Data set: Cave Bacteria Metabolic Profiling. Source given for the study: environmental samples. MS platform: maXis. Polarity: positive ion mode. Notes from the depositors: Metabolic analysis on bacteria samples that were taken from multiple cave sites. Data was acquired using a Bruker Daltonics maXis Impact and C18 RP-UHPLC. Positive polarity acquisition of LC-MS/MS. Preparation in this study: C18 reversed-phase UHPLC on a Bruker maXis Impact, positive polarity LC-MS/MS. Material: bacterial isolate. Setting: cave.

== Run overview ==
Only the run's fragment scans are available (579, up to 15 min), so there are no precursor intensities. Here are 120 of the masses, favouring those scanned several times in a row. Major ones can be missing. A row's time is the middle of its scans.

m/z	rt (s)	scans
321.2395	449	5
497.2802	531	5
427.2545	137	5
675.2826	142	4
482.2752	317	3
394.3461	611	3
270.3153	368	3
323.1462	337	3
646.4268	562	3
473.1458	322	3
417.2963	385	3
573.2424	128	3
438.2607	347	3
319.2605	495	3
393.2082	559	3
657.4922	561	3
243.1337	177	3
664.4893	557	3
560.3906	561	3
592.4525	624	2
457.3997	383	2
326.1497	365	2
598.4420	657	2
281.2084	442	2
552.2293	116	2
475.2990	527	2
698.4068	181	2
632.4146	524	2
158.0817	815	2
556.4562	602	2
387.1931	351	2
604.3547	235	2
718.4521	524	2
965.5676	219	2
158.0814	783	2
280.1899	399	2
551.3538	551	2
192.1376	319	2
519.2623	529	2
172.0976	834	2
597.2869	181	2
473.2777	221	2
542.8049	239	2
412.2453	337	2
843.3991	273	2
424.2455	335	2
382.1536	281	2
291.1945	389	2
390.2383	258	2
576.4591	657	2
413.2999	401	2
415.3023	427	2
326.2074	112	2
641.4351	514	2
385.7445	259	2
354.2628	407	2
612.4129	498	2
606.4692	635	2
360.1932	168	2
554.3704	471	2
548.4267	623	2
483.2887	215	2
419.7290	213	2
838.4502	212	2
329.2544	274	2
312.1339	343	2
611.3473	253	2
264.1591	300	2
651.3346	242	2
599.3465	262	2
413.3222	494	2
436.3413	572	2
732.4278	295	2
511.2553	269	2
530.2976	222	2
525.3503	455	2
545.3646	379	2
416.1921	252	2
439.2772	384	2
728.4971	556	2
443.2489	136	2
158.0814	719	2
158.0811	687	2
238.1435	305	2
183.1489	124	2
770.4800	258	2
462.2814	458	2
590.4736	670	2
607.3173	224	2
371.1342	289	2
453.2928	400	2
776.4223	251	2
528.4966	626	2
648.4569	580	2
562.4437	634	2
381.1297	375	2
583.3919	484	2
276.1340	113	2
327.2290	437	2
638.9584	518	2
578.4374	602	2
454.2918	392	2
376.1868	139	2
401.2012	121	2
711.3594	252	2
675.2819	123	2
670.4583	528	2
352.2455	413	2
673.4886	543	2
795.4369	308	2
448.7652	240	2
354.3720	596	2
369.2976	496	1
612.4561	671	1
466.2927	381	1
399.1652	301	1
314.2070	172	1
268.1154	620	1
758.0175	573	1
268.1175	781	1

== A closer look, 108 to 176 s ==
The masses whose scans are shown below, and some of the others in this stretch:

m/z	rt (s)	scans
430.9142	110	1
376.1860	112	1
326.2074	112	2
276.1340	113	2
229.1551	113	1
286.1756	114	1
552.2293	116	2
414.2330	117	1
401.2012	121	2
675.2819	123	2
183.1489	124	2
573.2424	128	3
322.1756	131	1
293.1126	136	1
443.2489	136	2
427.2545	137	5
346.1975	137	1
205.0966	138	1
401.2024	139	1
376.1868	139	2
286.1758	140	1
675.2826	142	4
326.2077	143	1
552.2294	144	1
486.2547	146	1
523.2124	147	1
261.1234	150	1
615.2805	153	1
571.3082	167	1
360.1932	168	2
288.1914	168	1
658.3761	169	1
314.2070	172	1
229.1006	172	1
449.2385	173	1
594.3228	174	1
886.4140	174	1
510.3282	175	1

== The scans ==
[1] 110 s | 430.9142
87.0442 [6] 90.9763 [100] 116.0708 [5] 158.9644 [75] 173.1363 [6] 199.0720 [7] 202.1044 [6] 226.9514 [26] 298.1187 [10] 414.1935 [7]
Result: Reads as salt cluster ion. This scan alone may not settle the call.

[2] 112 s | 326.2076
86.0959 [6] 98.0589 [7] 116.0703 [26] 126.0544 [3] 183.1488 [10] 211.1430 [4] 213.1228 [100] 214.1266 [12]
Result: [M+H]+ of C16H27N3O4; a weak lead is Ile-Pro-Pro, CCC(C)C(N)C(=O)N1CCCC1C(=O)N1CCCC1C(=O)O or something close to it. Likely class: Polypeptides.
Possible structures for C16H27N3O4 [M+H]+ (probability):
Ile-Pro-Pro, CCC(C)C(N)C(=O)N1CCCC1C(=O)N1CCCC1C(=O)O (38%)
Leu-Pro-Pro, CC(C)CC(N)C(=O)N1CCCC1C(=O)N1CCCC1C(=O)O (30%)
something else (32%)
Peak assignments:
213.1228: C10H17N2O3+
183.1488: C10H19N2O+
116.0703: C5H10NO2+
98.0589: C5H8NO+
86.0959: C5H12N+

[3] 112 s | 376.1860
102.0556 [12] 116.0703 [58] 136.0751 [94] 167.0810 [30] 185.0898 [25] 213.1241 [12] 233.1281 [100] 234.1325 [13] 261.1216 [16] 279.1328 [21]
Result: [M+H]+ of C19H25N3O5; a weak lead is Pro-Tyr-Pro, O=C(NC(Cc1ccc(O)cc1)C(=O)N1CCCC1C(=O)O)C1CCCN1 or something close to it.
Peak assignments:
279.1328: C14H19N2O4+ (loss of C5H7NO)
261.1216: C14H17N2O3+
233.1281: C13H17N2O2+
213.1241: C10H17N2O3+
167.0810: C8H11N2O2+
136.0751: C8H10NO+
116.0703: C5H10NO2+
102.0556: C4H8NO2+

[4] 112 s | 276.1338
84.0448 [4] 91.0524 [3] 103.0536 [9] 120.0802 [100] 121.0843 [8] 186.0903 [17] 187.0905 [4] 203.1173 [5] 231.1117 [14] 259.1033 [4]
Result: [M+H]+ of C14H17N3O3; a weak lead is Cyclo(S-Phe-S-Gln), NC(=O)CCC1NC(=O)C(Cc2ccccc2)NC1=O or something close to it. Likely class: Carboxylic acids and derivatives.
Peak assignments:
231.1117: C13H15N2O2+ (loss of CH3NO)
203.1173: C12H15N2O+ (loss of C2H3NO2)
186.0903: C12H12NO+ (loss of C2H6N2O2)
120.0802: C8H10N+
103.0536: C8H7+

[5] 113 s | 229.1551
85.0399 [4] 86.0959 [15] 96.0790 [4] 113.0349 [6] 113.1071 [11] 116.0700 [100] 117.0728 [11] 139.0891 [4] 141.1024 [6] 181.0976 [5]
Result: The ion is C11H21N2O3+. Likely class: Carboxylic acids and derivatives. May be an in-source fragment.
Peak assignments:
181.0976: C9H13N2O2+
141.1024: C7H13N2O+ (loss of C4H8O2)
116.0700: C5H10NO2+
113.1071: C6H13N2+
113.0349: C4H5N2O2+
86.0959: C5H12N+
85.0399: C3H5N2O+

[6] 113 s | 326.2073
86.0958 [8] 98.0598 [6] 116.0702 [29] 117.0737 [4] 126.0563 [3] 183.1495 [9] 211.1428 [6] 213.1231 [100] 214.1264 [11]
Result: [M+H]+ of C16H27N3O4; a weak lead is Ile-Pro-Pro, CCC(C)C(N)C(=O)N1CCCC1C(=O)N1CCCC1C(=O)O or something close to it. Likely class: Polypeptides.
Possible structures for C16H27N3O4 [M+H]+ (probability):
Ile-Pro-Pro, CCC(C)C(N)C(=O)N1CCCC1C(=O)N1CCCC1C(=O)O (34%)
Leu-Pro-Pro, CC(C)CC(N)C(=O)N1CCCC1C(=O)N1CCCC1C(=O)O (30%)
something else (36%)
Peak assignments:
213.1231: C10H17N2O3+
211.1428: C11H19N2O2+
183.1495: C10H19N2O+
116.0702: C5H10NO2+
98.0598: C5H8NO+
86.0958: C5H12N+

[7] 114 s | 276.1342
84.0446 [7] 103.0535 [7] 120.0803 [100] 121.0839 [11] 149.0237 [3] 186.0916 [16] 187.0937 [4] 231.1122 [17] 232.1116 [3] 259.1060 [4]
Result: [M+H]+ of C14H17N3O3; a weak lead is Cyclo(S-Phe-S-Gln), NC(=O)CCC1NC(=O)C(Cc2ccccc2)NC1=O or something close to it. Likely class: Carboxylic acids and derivatives.
Peak assignments:
231.1122: C13H15N2O2+ (loss of CH3NO)
186.0916: C12H12NO+ (loss of C2H6N2O2)
120.0803: C8H10N+
103.0535: C8H7+
84.0446: C4H6NO+

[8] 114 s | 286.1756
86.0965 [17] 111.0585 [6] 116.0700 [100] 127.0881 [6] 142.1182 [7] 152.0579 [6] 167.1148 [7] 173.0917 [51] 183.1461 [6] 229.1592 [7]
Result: C13H24N3O4+; most likely C13H23N3O4 as [M+H]+. No structure assigned. Likely class: Carboxylic acids and derivatives.
Possible structures for C13H23N3O4 [M+H]+ (probability):
CC(C)CC(N)C(=O)NCC(=O)N1CCCC1C(=O)O (29%)
Ile-Gly-Pro, CCC(C)C(N)C(=O)NCC(=O)N1CCCC1C(=O)O (28%)
something else (43%)
Peak assignments:
173.0917: C7H13N2O3+
127.0881: C6H11N2O+
116.0700: C5H10NO2+
86.0965: C5H12N+

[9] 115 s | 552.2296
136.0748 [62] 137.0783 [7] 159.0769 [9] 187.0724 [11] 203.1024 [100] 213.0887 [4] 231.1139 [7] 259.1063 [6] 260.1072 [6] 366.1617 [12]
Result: [M+H]+ of C24H33N5O10; a weak lead is CC(NC(=O)C(N)CC(=O)O)C(=O)NC(Cc1ccc(O)cc1)C(=O)N1CCCC1C(=O)NC(CO)C(=O)O or something close to it. Likely class: Polypeptides.
Peak assignments:
366.1617: C12H24N5O8+
231.1139: C13H15N2O2+
203.1024: C8H15N2O4+
187.0724: C7H11N2O4+
159.0769: C6H11N2O3+
136.0748: C8H10NO+

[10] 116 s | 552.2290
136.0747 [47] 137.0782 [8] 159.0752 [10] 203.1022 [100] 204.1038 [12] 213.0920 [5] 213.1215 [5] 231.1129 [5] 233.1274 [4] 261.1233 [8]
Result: [M+H]+ of C24H33N5O10; a weak lead is CC(NC(=O)C(N)CC(=O)O)C(=O)NC(Cc1ccc(O)cc1)C(=O)N1CCCC1C(=O)NC(CO)C(=O)O or something close to it. Likely class: Polypeptides.
Peak assignments:
261.1233: C14H17N2O3+
231.1129: C13H15N2O2+
213.0920: C14H13O2+
203.1022: C8H15N2O4+
136.0747: C8H10NO+

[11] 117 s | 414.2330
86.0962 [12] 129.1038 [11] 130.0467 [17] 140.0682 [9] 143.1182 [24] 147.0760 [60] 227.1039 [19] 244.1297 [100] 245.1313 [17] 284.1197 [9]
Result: C18H32N5O6+; most likely C18H31N5O6 as [M+H]+. No structure assigned. Likely class: Polypeptides. This scan alone may not settle the call.
Possible structures for C18H31N5O6 [M+H]+ (probability):
CC(C)CC(NC(=O)C(C)N)C(=O)NC(CC(N)=O)C(=O)N1CCCC1C(=O)O (in silico) (7%)
CCC(C)C(NC(=O)C(C)N)C(=O)NC(CC(N)=O)C(=O)N1CCCC1C(=O)O (in silico) (4%)
something else (89%)
Peak assignments:
244.1297: C10H18N3O4+
227.1039: C10H15N2O4+
147.0760: C5H11N2O3+
143.1182: C7H15N2O+
129.1038: C6H13N2O+
86.0962: C5H12N+

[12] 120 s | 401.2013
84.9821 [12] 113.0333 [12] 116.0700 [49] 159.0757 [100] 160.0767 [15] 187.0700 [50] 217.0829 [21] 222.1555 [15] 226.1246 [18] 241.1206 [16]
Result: C17H29N4O7+; most likely C17H28N4O7 as [M+H]+. No structure assigned. This scan alone may not settle the call.
Peak assignments:
226.1246: C15H16NO+
217.0829: C8H13N2O5+
187.0700: C7H11N2O4+
159.0757: C6H11N2O3+
116.0700: C5H10NO2+
113.0333: C4H5N2O2+

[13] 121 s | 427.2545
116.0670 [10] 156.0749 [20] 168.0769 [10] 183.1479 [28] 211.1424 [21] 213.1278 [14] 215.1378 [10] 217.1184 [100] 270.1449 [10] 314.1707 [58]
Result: Best ion formula, uncertain: C20H35N4O6+.
Peak assignments:
314.1707: C14H24N3O5+
270.1449: C12H20N3O4+
217.1184: C9H17N2O4+
215.1378: C10H19N2O3+
213.1278: C15H17O+
183.1479: C10H19N2O+
168.0769: C7H10N3O2+

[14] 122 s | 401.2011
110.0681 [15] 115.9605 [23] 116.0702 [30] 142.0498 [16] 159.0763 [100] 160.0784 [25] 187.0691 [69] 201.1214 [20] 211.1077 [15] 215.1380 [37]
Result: C17H29N4O7+; most likely C17H28N4O7 as [M+H]+. No structure assigned. This scan alone may not settle the call.
Peak assignments:
215.1380: C10H19N2O3+
211.1077: C10H15N2O3+
201.1214: C9H17N2O3+
159.0763: C6H11N2O3+
142.0498: C6H8NO3+
116.0702: C5H10NO2+

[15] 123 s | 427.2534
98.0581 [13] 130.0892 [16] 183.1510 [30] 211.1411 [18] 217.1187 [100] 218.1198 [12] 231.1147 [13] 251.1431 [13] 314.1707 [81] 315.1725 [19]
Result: Best ion formula, uncertain: C20H35N4O6+.
Peak assignments:
314.1707: C14H24N3O5+
251.1431: C18H19O+
217.1187: C9H17N2O4+
211.1411: C6H19N4O4+
183.1510: C10H19N2O+

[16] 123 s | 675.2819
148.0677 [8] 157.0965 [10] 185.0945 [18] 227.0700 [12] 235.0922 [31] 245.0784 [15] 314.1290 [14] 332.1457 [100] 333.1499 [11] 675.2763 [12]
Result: C27H43N6O14+; most likely C27H42N6O14 as [M+H]+. No structure assigned. Likely class: Polypeptides. This scan alone may not settle the call.
Peak assignments:
675.2763: C27H43N6O14+ precursor
157.0965: C7H13N2O2+

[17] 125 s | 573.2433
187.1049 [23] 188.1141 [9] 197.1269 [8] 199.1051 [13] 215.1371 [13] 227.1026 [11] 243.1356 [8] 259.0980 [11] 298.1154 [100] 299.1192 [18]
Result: Best ion formula, uncertain: C28H34N6NaO6+. This ion alone may not settle the call.
Peak assignments:
187.1049: C6H16N2NaO3+

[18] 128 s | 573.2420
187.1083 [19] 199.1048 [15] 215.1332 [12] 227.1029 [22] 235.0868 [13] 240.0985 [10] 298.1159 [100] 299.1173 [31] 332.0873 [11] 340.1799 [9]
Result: Best ion formula, uncertain: C28H34N6NaO6+. This ion alone may not settle the call.

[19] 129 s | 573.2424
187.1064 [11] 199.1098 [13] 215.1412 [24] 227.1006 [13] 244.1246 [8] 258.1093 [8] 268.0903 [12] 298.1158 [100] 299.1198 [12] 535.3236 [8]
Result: Best ion formula, uncertain: C28H34N6NaO6+. This ion alone may not settle the call.

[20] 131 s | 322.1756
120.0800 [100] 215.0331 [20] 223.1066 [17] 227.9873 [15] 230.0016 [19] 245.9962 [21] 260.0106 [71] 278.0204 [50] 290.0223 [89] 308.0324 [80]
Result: C16H24N3O4+; most likely C16H23N3O4 as [M+H]+. No structure assigned. Some main peaks are unassigned, so the spectrum may be mixed.

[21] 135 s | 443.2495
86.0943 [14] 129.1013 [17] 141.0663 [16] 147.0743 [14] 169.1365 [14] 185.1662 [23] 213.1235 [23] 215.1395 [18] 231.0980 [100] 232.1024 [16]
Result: C20H35N4O7+; most likely C20H34N4O7 as [M+H]+. No structure assigned. This scan alone may not settle the call.
Peak assignments:
231.0980: C9H15N2O5+
215.1395: C10H19N2O3+
213.1235: C10H17N2O3+
185.1662: C10H21N2O+
141.0663: C6H9N2O2+
129.1013: C6H13N2O+

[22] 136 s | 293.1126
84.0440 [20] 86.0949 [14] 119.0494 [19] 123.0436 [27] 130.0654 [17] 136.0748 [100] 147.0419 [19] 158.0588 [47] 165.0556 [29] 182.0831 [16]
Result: C14H17N2O5+; most likely C14H16N2O5 as [M+H]+. No structure assigned. Likely class: Carboxylic acids and derivatives.
Peak assignments:
182.0831: C9H12NO3+
165.0556: C9H9O3+
158.0588: C10H8NO+
147.0419: C4H7N2O4+
136.0748: C8H10NO+
130.0654: C9H8N+
123.0436: C7H7O2+
119.0494: C8H7O+
86.0949: C5H12N+
84.0440: C4H6NO+

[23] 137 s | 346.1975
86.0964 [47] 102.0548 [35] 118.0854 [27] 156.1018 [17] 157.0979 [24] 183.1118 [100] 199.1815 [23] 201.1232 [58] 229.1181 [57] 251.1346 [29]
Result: C15H28N3O6+; most likely C15H27N3O6 as [M+H]+. No structure assigned. This scan alone may not settle the call.
Possible structures for C15H27N3O6 [M+H]+ (probability):
Glu-Val-Val, CC(C)C(NC(=O)C(NC(=O)C(N)CCC(=O)O)C(C)C)C(=O)O (30%)
something else (70%)
Peak assignments:
229.1181: C10H17N2O4+
201.1232: C9H17N2O3+
199.1815: C11H23N2O+
183.1118: C9H15N2O2+
157.0979: C7H13N2O2+
156.1018: C8H14NO2+
118.0854: C5H12NO2+
102.0548: C4H8NO2+
86.0964: C5H12N+

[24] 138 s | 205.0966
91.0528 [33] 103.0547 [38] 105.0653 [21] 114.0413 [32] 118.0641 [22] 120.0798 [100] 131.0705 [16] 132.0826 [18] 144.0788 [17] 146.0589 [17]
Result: Best ion formula, uncertain: C11H13N2O2+.
Peak assignments:
146.0589: C9H8NO+ (loss of C2H5NO)
132.0826: C9H10N+ (loss of C2H3NO2)
120.0798: C8H10N+ (loss of C3H3NO2)
118.0641: C8H8N+ (loss of C3H5NO2)
105.0653: C3H9N2O2+
103.0547: C8H7+
91.0528: C7H7+

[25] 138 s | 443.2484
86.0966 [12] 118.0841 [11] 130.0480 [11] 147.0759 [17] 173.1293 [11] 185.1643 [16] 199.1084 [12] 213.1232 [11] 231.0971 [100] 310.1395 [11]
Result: C20H35N4O7+; most likely C20H34N4O7 as [M+H]+. No structure assigned. This scan alone may not settle the call.
Peak assignments:
310.1395: C14H20N3O5+
231.0971: C9H15N2O5+
213.1232: C10H17N2O3+
199.1084: C9H15N2O3+
185.1643: C10H21N2O+
173.1293: C8H17N2O2+
147.0759: C5H11N2O3+
86.0966: C5H12N+

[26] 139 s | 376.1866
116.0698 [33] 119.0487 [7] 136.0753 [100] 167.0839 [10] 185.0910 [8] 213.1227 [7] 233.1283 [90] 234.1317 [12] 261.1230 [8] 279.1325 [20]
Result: [M+H]+ of C19H25N3O5; a weak lead is Pro-Tyr-Pro, O=C(NC(Cc1ccc(O)cc1)C(=O)N1CCCC1C(=O)O)C1CCCN1 or something close to it.
Peak assignments:
279.1325: C14H19N2O4+ (loss of C5H7NO)
261.1230: C14H17N2O3+
233.1283: C13H17N2O2+
213.1227: C10H17N2O3+
185.0910: C8H13N2O3+
167.0839: C13H11+
136.0753: C8H10NO+
119.0487: C8H7O+
116.0698: C5H10NO2+

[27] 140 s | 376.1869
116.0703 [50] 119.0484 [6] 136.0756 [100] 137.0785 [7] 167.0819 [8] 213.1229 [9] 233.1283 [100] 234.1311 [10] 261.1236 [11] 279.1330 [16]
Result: [M+H]+ of C19H25N3O5; a weak lead is Pro-Tyr-Pro, O=C(NC(Cc1ccc(O)cc1)C(=O)N1CCCC1C(=O)O)C1CCCN1 or something close to it. Likely class: Polypeptides.
Peak assignments:
279.1330: C14H19N2O4+ (loss of C5H7NO)
261.1236: C14H17N2O3+
233.1283: C13H17N2O2+
213.1229: C10H17N2O3+
167.0819: C8H11N2O2+
136.0756: C8H10NO+
119.0484: C8H7O+
116.0703: C5H10NO2+

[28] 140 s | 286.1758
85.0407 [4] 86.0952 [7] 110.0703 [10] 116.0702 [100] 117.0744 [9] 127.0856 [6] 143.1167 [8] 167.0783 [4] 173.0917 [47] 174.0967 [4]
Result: C13H24N3O4+; most likely C13H23N3O4 as [M+H]+. No structure assigned.
Possible structures for C13H23N3O4 [M+H]+ (probability):
CC(C)CC(N)C(=O)NCC(=O)N1CCCC1C(=O)O (22%)
Ile-Gly-Pro, CCC(C)C(N)C(=O)NCC(=O)N1CCCC1C(=O)O (18%)
Gly-Leu-Pro, CC(C)CC(NC(=O)CN)C(=O)N1CCCC1C(=O)O (6%)
Gly-Ile-Pro, CCC(C)C(NC(=O)CN)C(=O)N1CCCC1C(=O)O (5%)
something else (49%)
Peak assignments:
173.0917: C7H13N2O3+
143.1167: C7H15N2O+
127.0856: C6H11N2O+
116.0702: C5H10NO2+
110.0703: C5H8N3+
86.0952: C5H12N+
85.0407: C3H5N2O+

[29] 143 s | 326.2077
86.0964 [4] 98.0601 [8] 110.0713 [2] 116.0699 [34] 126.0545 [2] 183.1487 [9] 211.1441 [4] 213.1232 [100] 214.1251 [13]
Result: [M+H]+ of C16H27N3O4; a weak lead is Ile-Pro-Pro, CCC(C)C(N)C(=O)N1CCCC1C(=O)N1CCCC1C(=O)O or something close to it. Likely class: Polypeptides.
Possible structures for C16H27N3O4 [M+H]+ (probability):
Ile-Pro-Pro, CCC(C)C(N)C(=O)N1CCCC1C(=O)N1CCCC1C(=O)O (38%)
Leu-Pro-Pro, CC(C)CC(N)C(=O)N1CCCC1C(=O)N1CCCC1C(=O)O (30%)
something else (32%)
Peak assignments:
213.1232: C10H17N2O3+
183.1487: C10H19N2O+
116.0699: C5H10NO2+
98.0601: C5H8NO+
86.0964: C5H12N+

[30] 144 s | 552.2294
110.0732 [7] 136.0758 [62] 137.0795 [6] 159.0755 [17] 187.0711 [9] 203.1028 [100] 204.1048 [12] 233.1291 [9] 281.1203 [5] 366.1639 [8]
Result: [M+H]+ of C24H33N5O10; a weak lead is CC(NC(=O)C(N)CC(=O)O)C(=O)NC(Cc1ccc(O)cc1)C(=O)N1CCCC1C(=O)NC(CO)C(=O)O or something close to it. Likely class: Polypeptides.
Peak assignments:
233.1291: C13H17N2O2+
203.1028: C8H15N2O4+
187.0711: C7H11N2O4+
159.0755: C6H11N2O3+
136.0758: C8H10NO+

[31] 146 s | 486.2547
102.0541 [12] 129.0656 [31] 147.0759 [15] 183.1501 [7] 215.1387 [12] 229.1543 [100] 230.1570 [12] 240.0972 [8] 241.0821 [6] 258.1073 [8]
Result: The ion is C21H36N5O8+.
Peak assignments:
241.0821: C10H13N2O5+
240.0972: C10H14N3O4+
229.1543: C11H21N2O3+
215.1387: C10H19N2O3+
183.1501: C10H19N2O+
147.0759: C5H11N2O3+
129.0656: C5H9N2O2+
102.0541: C4H8NO2+

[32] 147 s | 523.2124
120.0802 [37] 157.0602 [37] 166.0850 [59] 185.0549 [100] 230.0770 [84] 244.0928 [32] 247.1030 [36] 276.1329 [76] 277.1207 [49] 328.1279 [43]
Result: C22H31N6O9+; most likely C22H30N6O9 as [M+H]+. No structure assigned. Likely class: Polypeptides.
Possible structures for C22H30N6O9 [M+H]+ (probability):
NC(=O)CCC(NC(=O)C(CC(=O)O)NC(=O)C(N)CC(N)=O)C(=O)NC(Cc1ccccc1)C(=O)O (in silico) (20%)
something else (80%)
Peak assignments:
247.1030: C8H15N4O5+
244.0928: C9H14N3O5+
230.0770: C8H12N3O5+
185.0549: C7H9N2O4+
157.0602: C6H9N2O3+
120.0802: C8H10N+

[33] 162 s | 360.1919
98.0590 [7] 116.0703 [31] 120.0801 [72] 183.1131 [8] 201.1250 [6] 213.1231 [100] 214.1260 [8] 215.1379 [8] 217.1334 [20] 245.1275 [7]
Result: [M+H]+ of C19H25N3O4; probably Phe-Pro-Pro, NC(Cc1ccccc1)C(=O)N1CCCC1C(=O)N1CCCC1C(=O)O or a near isomer. Likely class: Polypeptides.
Peak assignments:
245.1275: C14H17N2O2+
217.1334: C13H17N2O+
215.1379: C10H19N2O3+
213.1231: C10H17N2O3+
201.1250: C9H17N2O3+
183.1131: C9H15N2O2+
120.0801: C8H10N+
116.0703: C5H10NO2+
98.0590: C5H8NO+

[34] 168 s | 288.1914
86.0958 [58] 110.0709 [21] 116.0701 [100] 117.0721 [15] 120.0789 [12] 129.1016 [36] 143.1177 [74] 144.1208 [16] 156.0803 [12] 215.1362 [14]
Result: C13H26N3O4+; most likely C13H25N3O4 as [M+H]+. No structure assigned. This scan alone may not settle the call.
Possible structures for C13H25N3O4 [M+H]+ (probability):
Ile-Gly-Val, CCC(C)C(N)C(=O)NCC(=O)NC(C(=O)O)C(C)C (13%)
something else (87%)
Peak assignments:
156.0803: C11H10N+
143.1177: C7H15N2O+
129.1016: C6H13N2O+
116.0701: C5H10NO2+
110.0709: C5H8N3+
86.0958: C5H12N+

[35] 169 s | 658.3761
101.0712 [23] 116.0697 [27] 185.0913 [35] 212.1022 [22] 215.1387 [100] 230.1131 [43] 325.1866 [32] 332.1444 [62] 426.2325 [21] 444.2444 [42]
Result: Best ion formula, uncertain: C29H52N7O10+.
Peak assignments:
215.1387: C10H19N2O3+
212.1022: C9H14N3O3+
185.0913: C8H13N2O3+
101.0712: C4H9N2O+

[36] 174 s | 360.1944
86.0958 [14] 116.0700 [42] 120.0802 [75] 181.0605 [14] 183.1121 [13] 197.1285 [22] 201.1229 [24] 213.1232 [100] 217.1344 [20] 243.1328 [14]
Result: C19H26N3O4+; most likely C19H25N3O4 as [M+H]+. No structure assigned. This scan alone may not settle the call.
Possible structures for C19H25N3O4 [M+H]+ (probability):
Pro-Phe-Pro, O=C(NC(Cc1ccccc1)C(=O)N1CCCC1C(=O)O)C1CCCN1 (32%)
something else (68%)
Peak assignments:
243.1328: C11H19N2O4+
217.1344: C13H17N2O+
213.1232: C10H17N2O3+
201.1229: C9H17N2O3+
197.1285: C10H17N2O2+
183.1121: C9H15N2O2+
181.0605: C8H9N2O3+
120.0802: C8H10N+
116.0700: C5H10NO2+
86.0958: C5H12N+

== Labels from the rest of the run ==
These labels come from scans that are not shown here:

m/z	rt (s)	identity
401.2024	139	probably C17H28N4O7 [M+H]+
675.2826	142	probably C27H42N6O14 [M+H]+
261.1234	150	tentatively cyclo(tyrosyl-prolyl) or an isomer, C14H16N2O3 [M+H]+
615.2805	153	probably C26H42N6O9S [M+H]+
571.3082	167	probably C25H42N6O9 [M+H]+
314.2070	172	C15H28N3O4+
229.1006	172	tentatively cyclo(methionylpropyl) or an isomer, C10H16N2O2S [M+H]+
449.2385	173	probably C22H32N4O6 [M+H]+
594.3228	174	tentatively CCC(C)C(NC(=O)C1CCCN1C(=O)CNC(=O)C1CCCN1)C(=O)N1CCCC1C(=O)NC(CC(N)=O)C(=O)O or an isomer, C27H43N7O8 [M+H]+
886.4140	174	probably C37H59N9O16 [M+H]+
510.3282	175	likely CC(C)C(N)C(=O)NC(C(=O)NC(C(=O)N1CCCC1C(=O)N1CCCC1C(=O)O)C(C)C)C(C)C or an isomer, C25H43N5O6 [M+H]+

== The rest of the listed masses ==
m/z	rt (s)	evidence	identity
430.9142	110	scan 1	probably a salt cluster ion
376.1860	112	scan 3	tentatively Pro-Tyr-Pro or an isomer, C19H25N3O5 [M+H]+
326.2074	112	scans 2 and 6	tentatively Ile-Pro-Pro or an isomer, C16H27N3O4 [M+H]+
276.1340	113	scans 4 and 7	tentatively Cyclo(S-Phe-S-Gln) or an isomer, C14H17N3O3 [M+H]+
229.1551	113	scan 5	C11H21N2O3+
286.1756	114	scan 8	probably C13H23N3O4 [M+H]+
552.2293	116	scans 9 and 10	tentatively CC(NC(=O)C(N)CC(=O)O)C(=O)NC(Cc1ccc(O)cc1)C(=O)N1CCCC1C(=O)NC(CO)C(=O)O or an isomer, C24H33N5O10 [M+H]+
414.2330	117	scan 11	probably C18H31N5O6 [M+H]+
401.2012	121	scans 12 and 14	probably C17H28N4O7 [M+H]+
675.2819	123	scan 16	probably C27H42N6O14 [M+H]+
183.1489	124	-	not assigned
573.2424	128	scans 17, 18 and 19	tentatively C28H34N6NaO6+
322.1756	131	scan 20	probably C16H23N3O4 [M+H]+ (the spectrum may be mixed)
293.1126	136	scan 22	probably C14H16N2O5 [M+H]+
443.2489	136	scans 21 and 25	probably C20H34N4O7 [M+H]+
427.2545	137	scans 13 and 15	tentatively C20H35N4O6+
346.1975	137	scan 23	probably C15H27N3O6 [M+H]+
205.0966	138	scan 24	tentatively C11H13N2O2+
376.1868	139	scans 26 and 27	tentatively Pro-Tyr-Pro or an isomer, C19H25N3O5 [M+H]+
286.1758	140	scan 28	probably C13H23N3O4 [M+H]+
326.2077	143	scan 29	tentatively Ile-Pro-Pro or an isomer, C16H27N3O4 [M+H]+
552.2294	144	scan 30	tentatively CC(NC(=O)C(N)CC(=O)O)C(=O)NC(Cc1ccc(O)cc1)C(=O)N1CCCC1C(=O)NC(CO)C(=O)O or an isomer, C24H33N5O10 [M+H]+
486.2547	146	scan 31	C21H36N5O8+
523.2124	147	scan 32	probably C22H30N6O9 [M+H]+
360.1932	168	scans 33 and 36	likely Phe-Pro-Pro or an isomer, C19H25N3O4 [M+H]+
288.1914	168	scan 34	probably C13H25N3O4 [M+H]+
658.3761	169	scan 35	tentatively C29H52N7O10+